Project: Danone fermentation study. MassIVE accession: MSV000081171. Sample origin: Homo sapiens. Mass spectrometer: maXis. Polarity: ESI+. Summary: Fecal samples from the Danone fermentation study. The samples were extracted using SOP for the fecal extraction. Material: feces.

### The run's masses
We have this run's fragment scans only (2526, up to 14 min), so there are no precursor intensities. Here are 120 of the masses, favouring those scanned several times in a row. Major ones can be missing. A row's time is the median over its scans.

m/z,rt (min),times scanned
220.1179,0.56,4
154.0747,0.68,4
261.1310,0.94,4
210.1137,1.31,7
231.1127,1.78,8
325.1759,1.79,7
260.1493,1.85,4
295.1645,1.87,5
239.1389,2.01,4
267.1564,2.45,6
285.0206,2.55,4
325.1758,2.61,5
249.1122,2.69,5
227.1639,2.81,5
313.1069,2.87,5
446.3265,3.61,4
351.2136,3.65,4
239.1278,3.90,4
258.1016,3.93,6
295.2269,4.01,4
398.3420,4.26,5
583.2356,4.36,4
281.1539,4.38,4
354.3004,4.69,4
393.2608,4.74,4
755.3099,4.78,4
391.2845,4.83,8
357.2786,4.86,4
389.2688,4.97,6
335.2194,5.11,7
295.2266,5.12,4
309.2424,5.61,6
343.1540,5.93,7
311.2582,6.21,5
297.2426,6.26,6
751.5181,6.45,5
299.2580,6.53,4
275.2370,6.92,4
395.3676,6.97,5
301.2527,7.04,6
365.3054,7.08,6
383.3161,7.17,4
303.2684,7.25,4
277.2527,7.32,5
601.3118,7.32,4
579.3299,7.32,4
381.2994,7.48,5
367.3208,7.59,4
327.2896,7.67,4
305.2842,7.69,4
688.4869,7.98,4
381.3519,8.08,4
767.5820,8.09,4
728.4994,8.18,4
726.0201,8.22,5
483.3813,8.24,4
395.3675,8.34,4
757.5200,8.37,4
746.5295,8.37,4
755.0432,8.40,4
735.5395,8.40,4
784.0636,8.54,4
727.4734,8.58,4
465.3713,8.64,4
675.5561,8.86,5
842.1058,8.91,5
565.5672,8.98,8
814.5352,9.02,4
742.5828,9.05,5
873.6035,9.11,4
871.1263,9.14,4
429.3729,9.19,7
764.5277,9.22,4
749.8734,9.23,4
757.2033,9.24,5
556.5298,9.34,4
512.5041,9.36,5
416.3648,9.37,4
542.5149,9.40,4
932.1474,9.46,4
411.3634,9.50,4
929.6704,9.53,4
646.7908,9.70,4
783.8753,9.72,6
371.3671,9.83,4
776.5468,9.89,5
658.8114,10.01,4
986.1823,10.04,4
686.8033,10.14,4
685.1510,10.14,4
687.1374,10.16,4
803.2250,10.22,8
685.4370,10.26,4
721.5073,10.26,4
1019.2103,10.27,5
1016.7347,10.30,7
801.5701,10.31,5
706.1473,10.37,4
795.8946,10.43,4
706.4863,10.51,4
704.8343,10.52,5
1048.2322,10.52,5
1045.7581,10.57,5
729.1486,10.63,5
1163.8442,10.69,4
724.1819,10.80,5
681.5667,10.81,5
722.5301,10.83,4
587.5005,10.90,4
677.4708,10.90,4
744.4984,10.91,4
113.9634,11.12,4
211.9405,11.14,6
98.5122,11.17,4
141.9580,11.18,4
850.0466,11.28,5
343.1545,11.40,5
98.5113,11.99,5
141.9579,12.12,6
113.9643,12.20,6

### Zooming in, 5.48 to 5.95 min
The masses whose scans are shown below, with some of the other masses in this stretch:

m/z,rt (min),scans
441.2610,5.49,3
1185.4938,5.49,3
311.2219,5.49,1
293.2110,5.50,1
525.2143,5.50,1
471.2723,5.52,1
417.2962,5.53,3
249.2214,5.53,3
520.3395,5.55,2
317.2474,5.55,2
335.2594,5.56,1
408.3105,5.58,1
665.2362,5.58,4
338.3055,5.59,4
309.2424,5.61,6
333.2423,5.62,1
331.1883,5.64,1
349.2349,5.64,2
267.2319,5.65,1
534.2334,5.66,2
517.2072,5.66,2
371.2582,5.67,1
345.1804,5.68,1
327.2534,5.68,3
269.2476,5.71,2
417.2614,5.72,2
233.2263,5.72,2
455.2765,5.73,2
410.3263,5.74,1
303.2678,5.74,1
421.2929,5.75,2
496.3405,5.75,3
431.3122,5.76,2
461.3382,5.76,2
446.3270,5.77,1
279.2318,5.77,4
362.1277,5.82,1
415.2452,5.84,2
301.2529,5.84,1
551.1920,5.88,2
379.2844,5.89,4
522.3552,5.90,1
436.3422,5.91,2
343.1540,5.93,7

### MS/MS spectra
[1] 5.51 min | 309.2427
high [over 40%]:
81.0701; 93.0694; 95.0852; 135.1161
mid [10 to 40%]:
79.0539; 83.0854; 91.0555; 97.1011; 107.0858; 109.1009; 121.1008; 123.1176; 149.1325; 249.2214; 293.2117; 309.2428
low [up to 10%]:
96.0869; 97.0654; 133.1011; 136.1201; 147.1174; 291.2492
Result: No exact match. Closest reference: Avocadene 2-acetate, C=CCCCCCCCCCCCC(O)CC(CO)OC(C)=O ([M+H-H2O]+ 311.2581), shifted by -2.0157 (-H2). 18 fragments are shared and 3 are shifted. Ion formula C19H33O3+. The formula is firmer than the structure.
Peak assignments: 79.0539 C6H7+; 81.0701 C6H9+; 83.0854 C6H11+; 93.0694 C7H9+; 95.0852 C7H11+; 97.0654 C6H9O+; 107.0858 C8H11+; 109.1009 C8H13+; 121.1008 C9H13+; 123.1176 C9H15+; 133.1011 C10H13+; 135.1161 C10H15+; 147.1174 C11H15+; 149.1325 C11H17+; 249.2214 C17H29O+; 309.2428 C19H33O3+ (precursor)

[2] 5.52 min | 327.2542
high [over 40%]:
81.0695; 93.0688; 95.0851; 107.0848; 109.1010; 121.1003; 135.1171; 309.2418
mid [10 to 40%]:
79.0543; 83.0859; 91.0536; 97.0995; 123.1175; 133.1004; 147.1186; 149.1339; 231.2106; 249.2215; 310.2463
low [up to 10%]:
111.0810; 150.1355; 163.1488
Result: Ion C19H35O4+, likely [M+H]+ of C19H34O4; structure open.
Peak assignments: 79.0543 C6H7+; 81.0695 C6H9+; 83.0859 C6H11+; 91.0536 C7H7+; 93.0688 C7H9+; 95.0851 C7H11+; 107.0848 C8H11+; 109.1010 C8H13+; 111.0810 C7H11O+; 121.1003 C9H13+; 123.1175 C9H15+; 133.1004 C10H13+; 135.1171 C10H15+; 163.1488 C12H19+; 231.2106 C17H27+; 249.2215 C17H29O+; 309.2418 C19H33O3+

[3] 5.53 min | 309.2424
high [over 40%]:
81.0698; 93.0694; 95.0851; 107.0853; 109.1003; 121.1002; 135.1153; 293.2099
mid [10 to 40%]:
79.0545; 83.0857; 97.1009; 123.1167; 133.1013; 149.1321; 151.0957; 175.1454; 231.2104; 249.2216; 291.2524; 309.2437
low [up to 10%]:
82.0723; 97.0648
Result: Comes out with scan 2, and the two masses fit one molecule, C19H34O4, as [M+H]+ there and [M+H-H2O]+ here. So this ion is probably C19H33O3+.
Peak assignments: 79.0545 C6H7+; 81.0698 C6H9+; 83.0857 C6H11+; 93.0694 C7H9+; 95.0851 C7H11+; 97.0648 C6H9O+; 107.0853 C8H11+; 109.1003 C8H13+; 121.1002 C9H13+; 123.1167 C9H15+; 133.1013 C10H13+; 149.1321 C11H17+; 231.2104 C17H27+; 249.2216 C17H29O+; 309.2437 C19H33O3+ (precursor)

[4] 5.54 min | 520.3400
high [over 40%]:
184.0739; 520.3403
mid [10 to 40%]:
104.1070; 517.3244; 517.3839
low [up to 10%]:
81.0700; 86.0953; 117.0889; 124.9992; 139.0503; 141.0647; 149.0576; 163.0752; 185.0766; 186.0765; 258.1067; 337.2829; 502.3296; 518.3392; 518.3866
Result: [M+H]+ of LPC 18:2, C26H50NO7P (rule-based lipid annotation).
Peak assignments: 104.1070 C5H14NO+; 124.9992 C2H6O4P+; 184.0739 C5H15NO4P+; 502.3296 C26H49NO6P+; 520.3403 C26H51NO7P+ (precursor)

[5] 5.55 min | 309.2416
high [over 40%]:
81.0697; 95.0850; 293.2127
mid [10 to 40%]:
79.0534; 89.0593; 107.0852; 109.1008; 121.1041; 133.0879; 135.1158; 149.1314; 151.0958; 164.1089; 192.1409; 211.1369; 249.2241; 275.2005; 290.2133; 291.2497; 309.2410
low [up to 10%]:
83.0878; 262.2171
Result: Appears at about the same time as scan 2, and together they fit one molecule, C19H34O4, as [M+H]+ there and [M+H-H2O]+ here. That would make the ion C19H33O3+.

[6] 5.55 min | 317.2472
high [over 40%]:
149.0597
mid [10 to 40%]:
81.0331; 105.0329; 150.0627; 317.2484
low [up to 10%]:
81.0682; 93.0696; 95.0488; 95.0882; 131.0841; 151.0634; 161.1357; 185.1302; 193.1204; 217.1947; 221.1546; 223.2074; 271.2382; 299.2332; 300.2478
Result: Composition C21H33O2+; not identified further. This scan alone may not settle the call.
Peak assignments: 81.0331 C5H5O+; 93.0696 C7H9+; 105.0329 C7H5O+; 149.0597 C9H9O2+

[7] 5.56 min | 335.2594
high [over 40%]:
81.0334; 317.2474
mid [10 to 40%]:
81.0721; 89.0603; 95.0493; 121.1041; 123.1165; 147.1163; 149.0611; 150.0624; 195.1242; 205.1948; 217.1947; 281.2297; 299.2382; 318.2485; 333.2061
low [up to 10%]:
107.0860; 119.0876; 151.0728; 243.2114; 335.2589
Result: Best ion formula, uncertain: C21H35O3+.
Peak assignments: 81.0334 C5H5O+; 95.0493 C6H7O+; 107.0860 C8H11+; 123.1165 C9H15+; 147.1163 C11H15+; 205.1948 C15H25+; 217.1947 C16H25+; 243.2114 C18H27+; 299.2382 C21H31O+; 317.2474 C21H33O2+; 335.2589 C21H35O3+ (precursor)

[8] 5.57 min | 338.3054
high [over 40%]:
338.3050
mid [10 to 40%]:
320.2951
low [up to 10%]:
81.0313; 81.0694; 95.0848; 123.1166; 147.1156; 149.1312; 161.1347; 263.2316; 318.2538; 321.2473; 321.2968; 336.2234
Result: Composition C21H40NO2+; not identified further. This scan alone may not settle the call.
Peak assignments: 81.0694 C6H9+; 95.0848 C7H11+; 123.1166 C9H15+; 320.2951 C21H38NO+; 338.3050 C21H40NO2+ (precursor)

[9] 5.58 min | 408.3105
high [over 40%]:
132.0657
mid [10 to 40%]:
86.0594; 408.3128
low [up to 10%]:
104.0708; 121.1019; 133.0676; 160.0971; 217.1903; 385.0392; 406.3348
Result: Ranked ion formulas (unconfirmed): C24H42NO4+ 0.79. Assuming C24H42NO4+: fragments: 160.0971 C7H14NO3+, 132.0657 C5H10NO3+, 104.0708 C4H10NO2+, 86.0594 C4H8NO+.

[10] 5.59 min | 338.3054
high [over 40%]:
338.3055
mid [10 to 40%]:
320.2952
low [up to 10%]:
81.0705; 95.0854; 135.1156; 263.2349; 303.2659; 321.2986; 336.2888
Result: Composition C21H40NO2+; not identified further.
Peak assignments: 81.0705 C6H9+; 95.0854 C7H11+; 135.1156 C10H15+; 320.2952 C21H38NO+; 338.3055 C21H40NO2+ (precursor)

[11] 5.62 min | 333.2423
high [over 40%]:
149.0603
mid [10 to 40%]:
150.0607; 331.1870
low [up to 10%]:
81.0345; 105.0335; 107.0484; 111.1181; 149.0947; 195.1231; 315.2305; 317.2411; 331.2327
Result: Ion C21H33O3+, likely [M+H]+ of C21H32O3; structure open. This scan alone may not settle the call.
Peak assignments: 107.0484 C7H7O+; 149.0603 C9H9O2+

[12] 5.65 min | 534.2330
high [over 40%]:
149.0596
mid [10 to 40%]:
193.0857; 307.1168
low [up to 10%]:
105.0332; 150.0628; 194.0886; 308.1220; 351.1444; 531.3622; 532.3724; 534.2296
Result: Ion C27H36NO10+, likely [M+NH4]+ of C27H32O10; structure open. Likely class: Benzene and substituted derivatives.
Peak assignments: 105.0332 C7H5O+; 149.0596 C9H9O2+; 193.0857 C11H13O3+; 307.1168 C16H19O6+; 351.1444 C18H23O7+; 534.2296 C27H36NO10+ (precursor)
Ranked candidates for C27H32O10 [M+NH4]+: O=C(CCCC(=O)OCCOCCOC(=O)c1ccccc1)OCCOCCOC(=O)c1ccccc1 (in silico), p=20%; other, p=80%

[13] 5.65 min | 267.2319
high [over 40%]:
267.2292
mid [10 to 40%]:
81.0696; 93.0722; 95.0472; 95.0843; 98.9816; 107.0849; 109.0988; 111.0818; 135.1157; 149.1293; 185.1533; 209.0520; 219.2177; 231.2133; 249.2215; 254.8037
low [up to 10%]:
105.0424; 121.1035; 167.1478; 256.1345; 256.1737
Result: Mass differences fit H2O to 249.2215. By mass alone: 107.0849 C8H11+, 81.0696 C6H9+.

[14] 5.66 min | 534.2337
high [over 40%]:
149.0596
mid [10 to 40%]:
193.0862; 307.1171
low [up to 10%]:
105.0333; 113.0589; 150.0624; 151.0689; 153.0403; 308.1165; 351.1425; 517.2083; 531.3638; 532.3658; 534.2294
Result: Ion C27H36NO10+, likely [M+NH4]+ of C27H32O10; structure open. Likely class: Benzene and substituted derivatives.
Peak assignments: 105.0333 C7H5O+; 149.0596 C9H9O2+; 193.0862 C11H13O3+; 307.1171 C16H19O6+; 351.1425 C18H23O7+; 534.2294 C27H36NO10+ (precursor)
Ranked candidates for C27H32O10 [M+NH4]+: O=C(CCCC(=O)OCCOCCOC(=O)c1ccccc1)OCCOCCOC(=O)c1ccccc1 (in silico), p=20%; other, p=80%

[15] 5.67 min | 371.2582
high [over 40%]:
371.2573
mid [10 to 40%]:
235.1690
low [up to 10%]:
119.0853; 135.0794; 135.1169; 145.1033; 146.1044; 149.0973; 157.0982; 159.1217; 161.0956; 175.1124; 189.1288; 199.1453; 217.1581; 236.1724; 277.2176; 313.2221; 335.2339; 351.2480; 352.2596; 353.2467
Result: Composition C24H35O3+; not identified further.
Peak assignments: 119.0853 C9H11+; 135.0794 C9H11O+; 135.1169 C10H15+; 161.0956 C11H13O+; 175.1124 C12H15O+; 217.1581 C15H21O+; 235.1690 C15H23O2+; 353.2467 C24H33O2+; 371.2573 C24H35O3+ (precursor)

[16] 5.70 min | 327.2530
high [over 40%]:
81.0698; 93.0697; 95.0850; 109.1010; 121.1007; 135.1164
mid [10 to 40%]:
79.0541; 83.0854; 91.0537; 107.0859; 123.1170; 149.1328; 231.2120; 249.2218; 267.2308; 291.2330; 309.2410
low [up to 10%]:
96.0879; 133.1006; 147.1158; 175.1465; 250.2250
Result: Ion C19H35O4+, likely [M+H]+ of C19H34O4; structure open.
Peak assignments: 79.0541 C6H7+; 81.0698 C6H9+; 83.0854 C6H11+; 91.0537 C7H7+; 93.0697 C7H9+; 95.0850 C7H11+; 107.0859 C8H11+; 109.1010 C8H13+; 121.1007 C9H13+; 123.1170 C9H15+; 133.1006 C10H13+; 135.1164 C10H15+; 147.1158 C11H15+; 149.1328 C11H17+; 249.2218 C17H29O+; 267.2308 C17H31O2+; 291.2330 C19H31O2+; 309.2410 C19H33O3+

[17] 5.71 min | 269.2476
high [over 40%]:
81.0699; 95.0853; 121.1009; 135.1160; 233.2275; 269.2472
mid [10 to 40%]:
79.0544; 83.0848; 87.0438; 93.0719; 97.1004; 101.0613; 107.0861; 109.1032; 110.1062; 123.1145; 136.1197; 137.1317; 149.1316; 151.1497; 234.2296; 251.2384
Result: Composition C17H33O2+; not identified further.
Peak assignments: 79.0544 C6H7+; 81.0699 C6H9+; 83.0848 C6H11+; 87.0438 C4H7O2+; 95.0853 C7H11+; 97.1004 C7H13+; 107.0861 C8H11+; 121.1009 C9H13+; 135.1160 C10H15+; 137.1317 C10H17+; 269.2472 C17H33O2+ (precursor)

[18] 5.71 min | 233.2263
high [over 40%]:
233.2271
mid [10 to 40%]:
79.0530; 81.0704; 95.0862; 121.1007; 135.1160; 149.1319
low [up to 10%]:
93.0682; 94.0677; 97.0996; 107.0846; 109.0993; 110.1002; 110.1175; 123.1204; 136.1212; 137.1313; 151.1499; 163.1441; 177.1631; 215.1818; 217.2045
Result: Composition C17H29+; not identified further. This scan alone may not settle the call.
Peak assignments: 81.0704 C6H9+; 95.0862 C7H11+; 107.0846 C8H11+; 121.1007 C9H13+; 135.1160 C10H15+; 137.1313 C10H17+; 149.1319 C11H17+; 177.1631 C13H21+; 233.2271 C17H29+ (precursor)
Ranked candidates for C17H30O [M+H-H2O]+: C=CCCCCCC(O)C=CC=CCCCCC (in silico), p=5%; C=CCCCCCC=CC=CC(O)CCCCC (in silico), p=5%; other, p=90%

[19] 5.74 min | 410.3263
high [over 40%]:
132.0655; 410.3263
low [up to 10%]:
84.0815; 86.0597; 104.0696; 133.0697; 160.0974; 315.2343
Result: Best ion formula, uncertain: C24H44NO4+.
Peak assignments: 86.0597 C4H8NO+; 132.0655 C5H10NO3+; 410.3263 C24H44NO4+ (precursor)

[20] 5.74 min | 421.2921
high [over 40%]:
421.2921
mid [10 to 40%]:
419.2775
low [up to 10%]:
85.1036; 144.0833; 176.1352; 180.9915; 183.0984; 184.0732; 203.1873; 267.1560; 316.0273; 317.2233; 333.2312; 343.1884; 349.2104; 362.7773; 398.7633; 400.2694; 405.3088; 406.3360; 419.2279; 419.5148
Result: Best ion formula, uncertain: C25H41O5+. This scan alone may not settle the call.

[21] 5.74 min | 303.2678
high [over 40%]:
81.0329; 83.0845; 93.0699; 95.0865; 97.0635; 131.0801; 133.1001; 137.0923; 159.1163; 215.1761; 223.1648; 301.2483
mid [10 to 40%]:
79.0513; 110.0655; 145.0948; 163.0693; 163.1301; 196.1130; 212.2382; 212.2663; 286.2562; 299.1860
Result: By mass alone: 159.1163 C12H15+, 133.1001 C10H13+, 93.0699 C7H9+.

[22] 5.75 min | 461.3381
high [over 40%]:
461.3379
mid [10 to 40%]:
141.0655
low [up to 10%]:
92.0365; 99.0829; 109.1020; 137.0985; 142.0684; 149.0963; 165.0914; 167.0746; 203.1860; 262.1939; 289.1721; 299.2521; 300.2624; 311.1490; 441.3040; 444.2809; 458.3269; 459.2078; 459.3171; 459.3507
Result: Best ion formula, uncertain: C27H45N2O4+.
Peak assignments: 141.0655 C6H9N2O2+; 149.0963 C10H13O+; 165.0914 C10H13O2+; 461.3379 C27H45N2O4+ (precursor)
Ranked candidates for C27H44N2O4 [M+H]+: CCC1CC2C(CCC3(C)C2CC(O)C3C(C)CCc2noc(=O)[nH]2)C2(C)CCC(O)CC12, p=14%; CCC1C(O)C2C3CCC(C(C)CCc4noc(=O)[nH]4)C3(C)CCC2C2(C)CCC(O)CC12, p=3%; other, p=83%

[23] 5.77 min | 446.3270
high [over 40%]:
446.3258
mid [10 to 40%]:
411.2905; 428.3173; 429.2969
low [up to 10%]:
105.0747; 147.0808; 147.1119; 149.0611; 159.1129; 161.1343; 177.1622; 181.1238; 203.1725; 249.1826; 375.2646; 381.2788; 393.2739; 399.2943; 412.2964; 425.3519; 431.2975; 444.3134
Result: Composition C27H44NO4+; not identified further.

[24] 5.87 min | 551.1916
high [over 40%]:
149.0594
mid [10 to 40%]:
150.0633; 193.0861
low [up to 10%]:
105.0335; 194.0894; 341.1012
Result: Ion C30H31O10+, likely [M+H]+ of C30H30O10; structure open.
Peak assignments: 105.0335 C7H5O+; 149.0594 C9H9O2+; 193.0861 C11H13O3+; 341.1012 C19H17O6+
Ranked candidates for C30H30O10 [M+H]+: O=C(OCCOCCOC(=O)c1ccccc1C(=O)OCCOCCOC(=O)c1ccccc1)c1ccccc1 (in silico), p=22%; other, p=78%

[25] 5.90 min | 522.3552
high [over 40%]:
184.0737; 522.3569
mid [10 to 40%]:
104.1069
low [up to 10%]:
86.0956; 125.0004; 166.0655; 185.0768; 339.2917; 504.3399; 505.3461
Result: LPC 18:1, C26H52NO7P, [M+H]+; lysophosphatidylcholine by its class-specific fragments.
Peak assignments: 86.0956 C5H12N+; 104.1069 C5H14NO+; 125.0004 C2H6O4P+; 184.0737 C5H15NO4P+; 522.3569 C26H53NO7P+ (precursor)

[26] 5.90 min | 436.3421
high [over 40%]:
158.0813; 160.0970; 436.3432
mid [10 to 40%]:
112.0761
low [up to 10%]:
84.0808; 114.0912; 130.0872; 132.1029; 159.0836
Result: Best ion formula, uncertain: C26H46NO4+.
Peak assignments: 112.0761 C6H10NO+; 114.0912 C6H12NO+; 158.0813 C7H12NO3+; 160.0970 C7H14NO3+; 436.3432 C26H46NO4+ (precursor)

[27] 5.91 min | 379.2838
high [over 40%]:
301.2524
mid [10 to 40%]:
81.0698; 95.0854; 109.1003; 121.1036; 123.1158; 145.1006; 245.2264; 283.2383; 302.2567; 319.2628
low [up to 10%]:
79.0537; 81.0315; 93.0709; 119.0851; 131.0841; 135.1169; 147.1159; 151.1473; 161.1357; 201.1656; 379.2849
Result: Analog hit: 1-Naphthalenepentanoic acid, decahydro-5-(methoxycarbonyl)-beta,5,8a-trimethyl-2-methylene- | C=C1CCC2C(C)(C(=O)OC)CCCC2(C)C1CCC(C)CC(=O)O | [M+H]+ | delta +28.0313 | +C2H4. 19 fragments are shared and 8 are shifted. Ion C23H39O4+, neutral C23H38O4. The scaffold is a hypothesis.
Peak assignments: 79.0537 C6H7+; 81.0698 C6H9+; 95.0854 C7H11+; 109.1003 C8H13+; 119.0851 C9H11+; 123.1158 C9H15+; 135.1169 C10H15+; 145.1006 C11H13+; 147.1159 C11H15+; 151.1473 C11H19+; 245.2264 C18H29+; 301.2524 C21H33O+; 319.2628 C21H35O2+; 379.2849 C23H39O4+ (precursor)

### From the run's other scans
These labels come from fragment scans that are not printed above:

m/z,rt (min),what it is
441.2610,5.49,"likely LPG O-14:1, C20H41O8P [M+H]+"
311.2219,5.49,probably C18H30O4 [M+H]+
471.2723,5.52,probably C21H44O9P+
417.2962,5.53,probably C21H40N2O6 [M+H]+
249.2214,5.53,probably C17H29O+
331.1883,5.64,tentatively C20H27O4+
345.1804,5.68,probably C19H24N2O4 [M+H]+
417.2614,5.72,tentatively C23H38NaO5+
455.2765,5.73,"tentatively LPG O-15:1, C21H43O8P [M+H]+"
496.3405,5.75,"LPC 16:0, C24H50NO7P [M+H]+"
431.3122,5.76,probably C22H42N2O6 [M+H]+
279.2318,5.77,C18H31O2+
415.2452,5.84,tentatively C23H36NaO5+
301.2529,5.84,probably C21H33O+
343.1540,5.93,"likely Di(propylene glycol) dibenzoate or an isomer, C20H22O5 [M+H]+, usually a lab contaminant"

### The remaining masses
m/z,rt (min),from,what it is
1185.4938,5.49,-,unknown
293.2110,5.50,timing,probably [M+H-H2O]+ of the molecule that gives 311.2219 (C18H30O4)
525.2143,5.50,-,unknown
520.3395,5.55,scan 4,"LPC 18:2, C26H50NO7P [M+H]+"
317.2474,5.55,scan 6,probably C21H33O2+
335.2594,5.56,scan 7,tentatively C21H35O3+
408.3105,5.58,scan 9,unknown
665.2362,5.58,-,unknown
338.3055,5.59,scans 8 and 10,probably C21H40NO2+
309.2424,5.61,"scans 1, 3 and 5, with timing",probably [M+H-H2O]+ of the molecule that gives 327.2534 (C19H34O4)
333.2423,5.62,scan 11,probably C21H32O3 [M+H]+
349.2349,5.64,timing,probably [M+Na]+ of the molecule that gives 327.2534 (C19H34O4)
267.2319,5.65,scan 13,unknown
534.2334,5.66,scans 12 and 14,probably C27H32O10 [M+NH4]+
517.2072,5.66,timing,probably [M+H]+ of the molecule that gives 534.2334 (C27H32O10)
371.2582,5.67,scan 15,C24H35O3+
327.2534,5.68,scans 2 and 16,probably C19H34O4 [M+H]+
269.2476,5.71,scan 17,C17H33O2+
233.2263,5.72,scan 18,probably C17H29+
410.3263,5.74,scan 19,tentatively C24H44NO4+
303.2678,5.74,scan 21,unknown
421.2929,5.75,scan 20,tentatively C25H41O5+
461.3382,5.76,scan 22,tentatively C27H45N2O4+
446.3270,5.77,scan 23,probably C27H44NO4+
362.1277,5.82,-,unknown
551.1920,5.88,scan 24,probably C30H30O10 [M+H]+
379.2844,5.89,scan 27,probably C23H38O4 [M+H]+
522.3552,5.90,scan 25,"LPC 18:1, C26H52NO7P [M+H]+"
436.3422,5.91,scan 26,tentatively C26H46NO4+

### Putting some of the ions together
- At 5.49 min, 2 masses probably come from one molecule, C18H30O4: 311.2219 [M+H]+ and 293.2110 [M+H-H2O]+.
- At 5.66 min, 2 masses probably come from one molecule, C27H32O10: 534.2334 [M+NH4]+ and 517.2072 [M+H]+.
- At 5.68 min, 3 masses probably come from one molecule, C19H34O4: 327.2534 [M+H]+, 349.2349 [M+Na]+ and 309.2424 [M+H-H2O]+.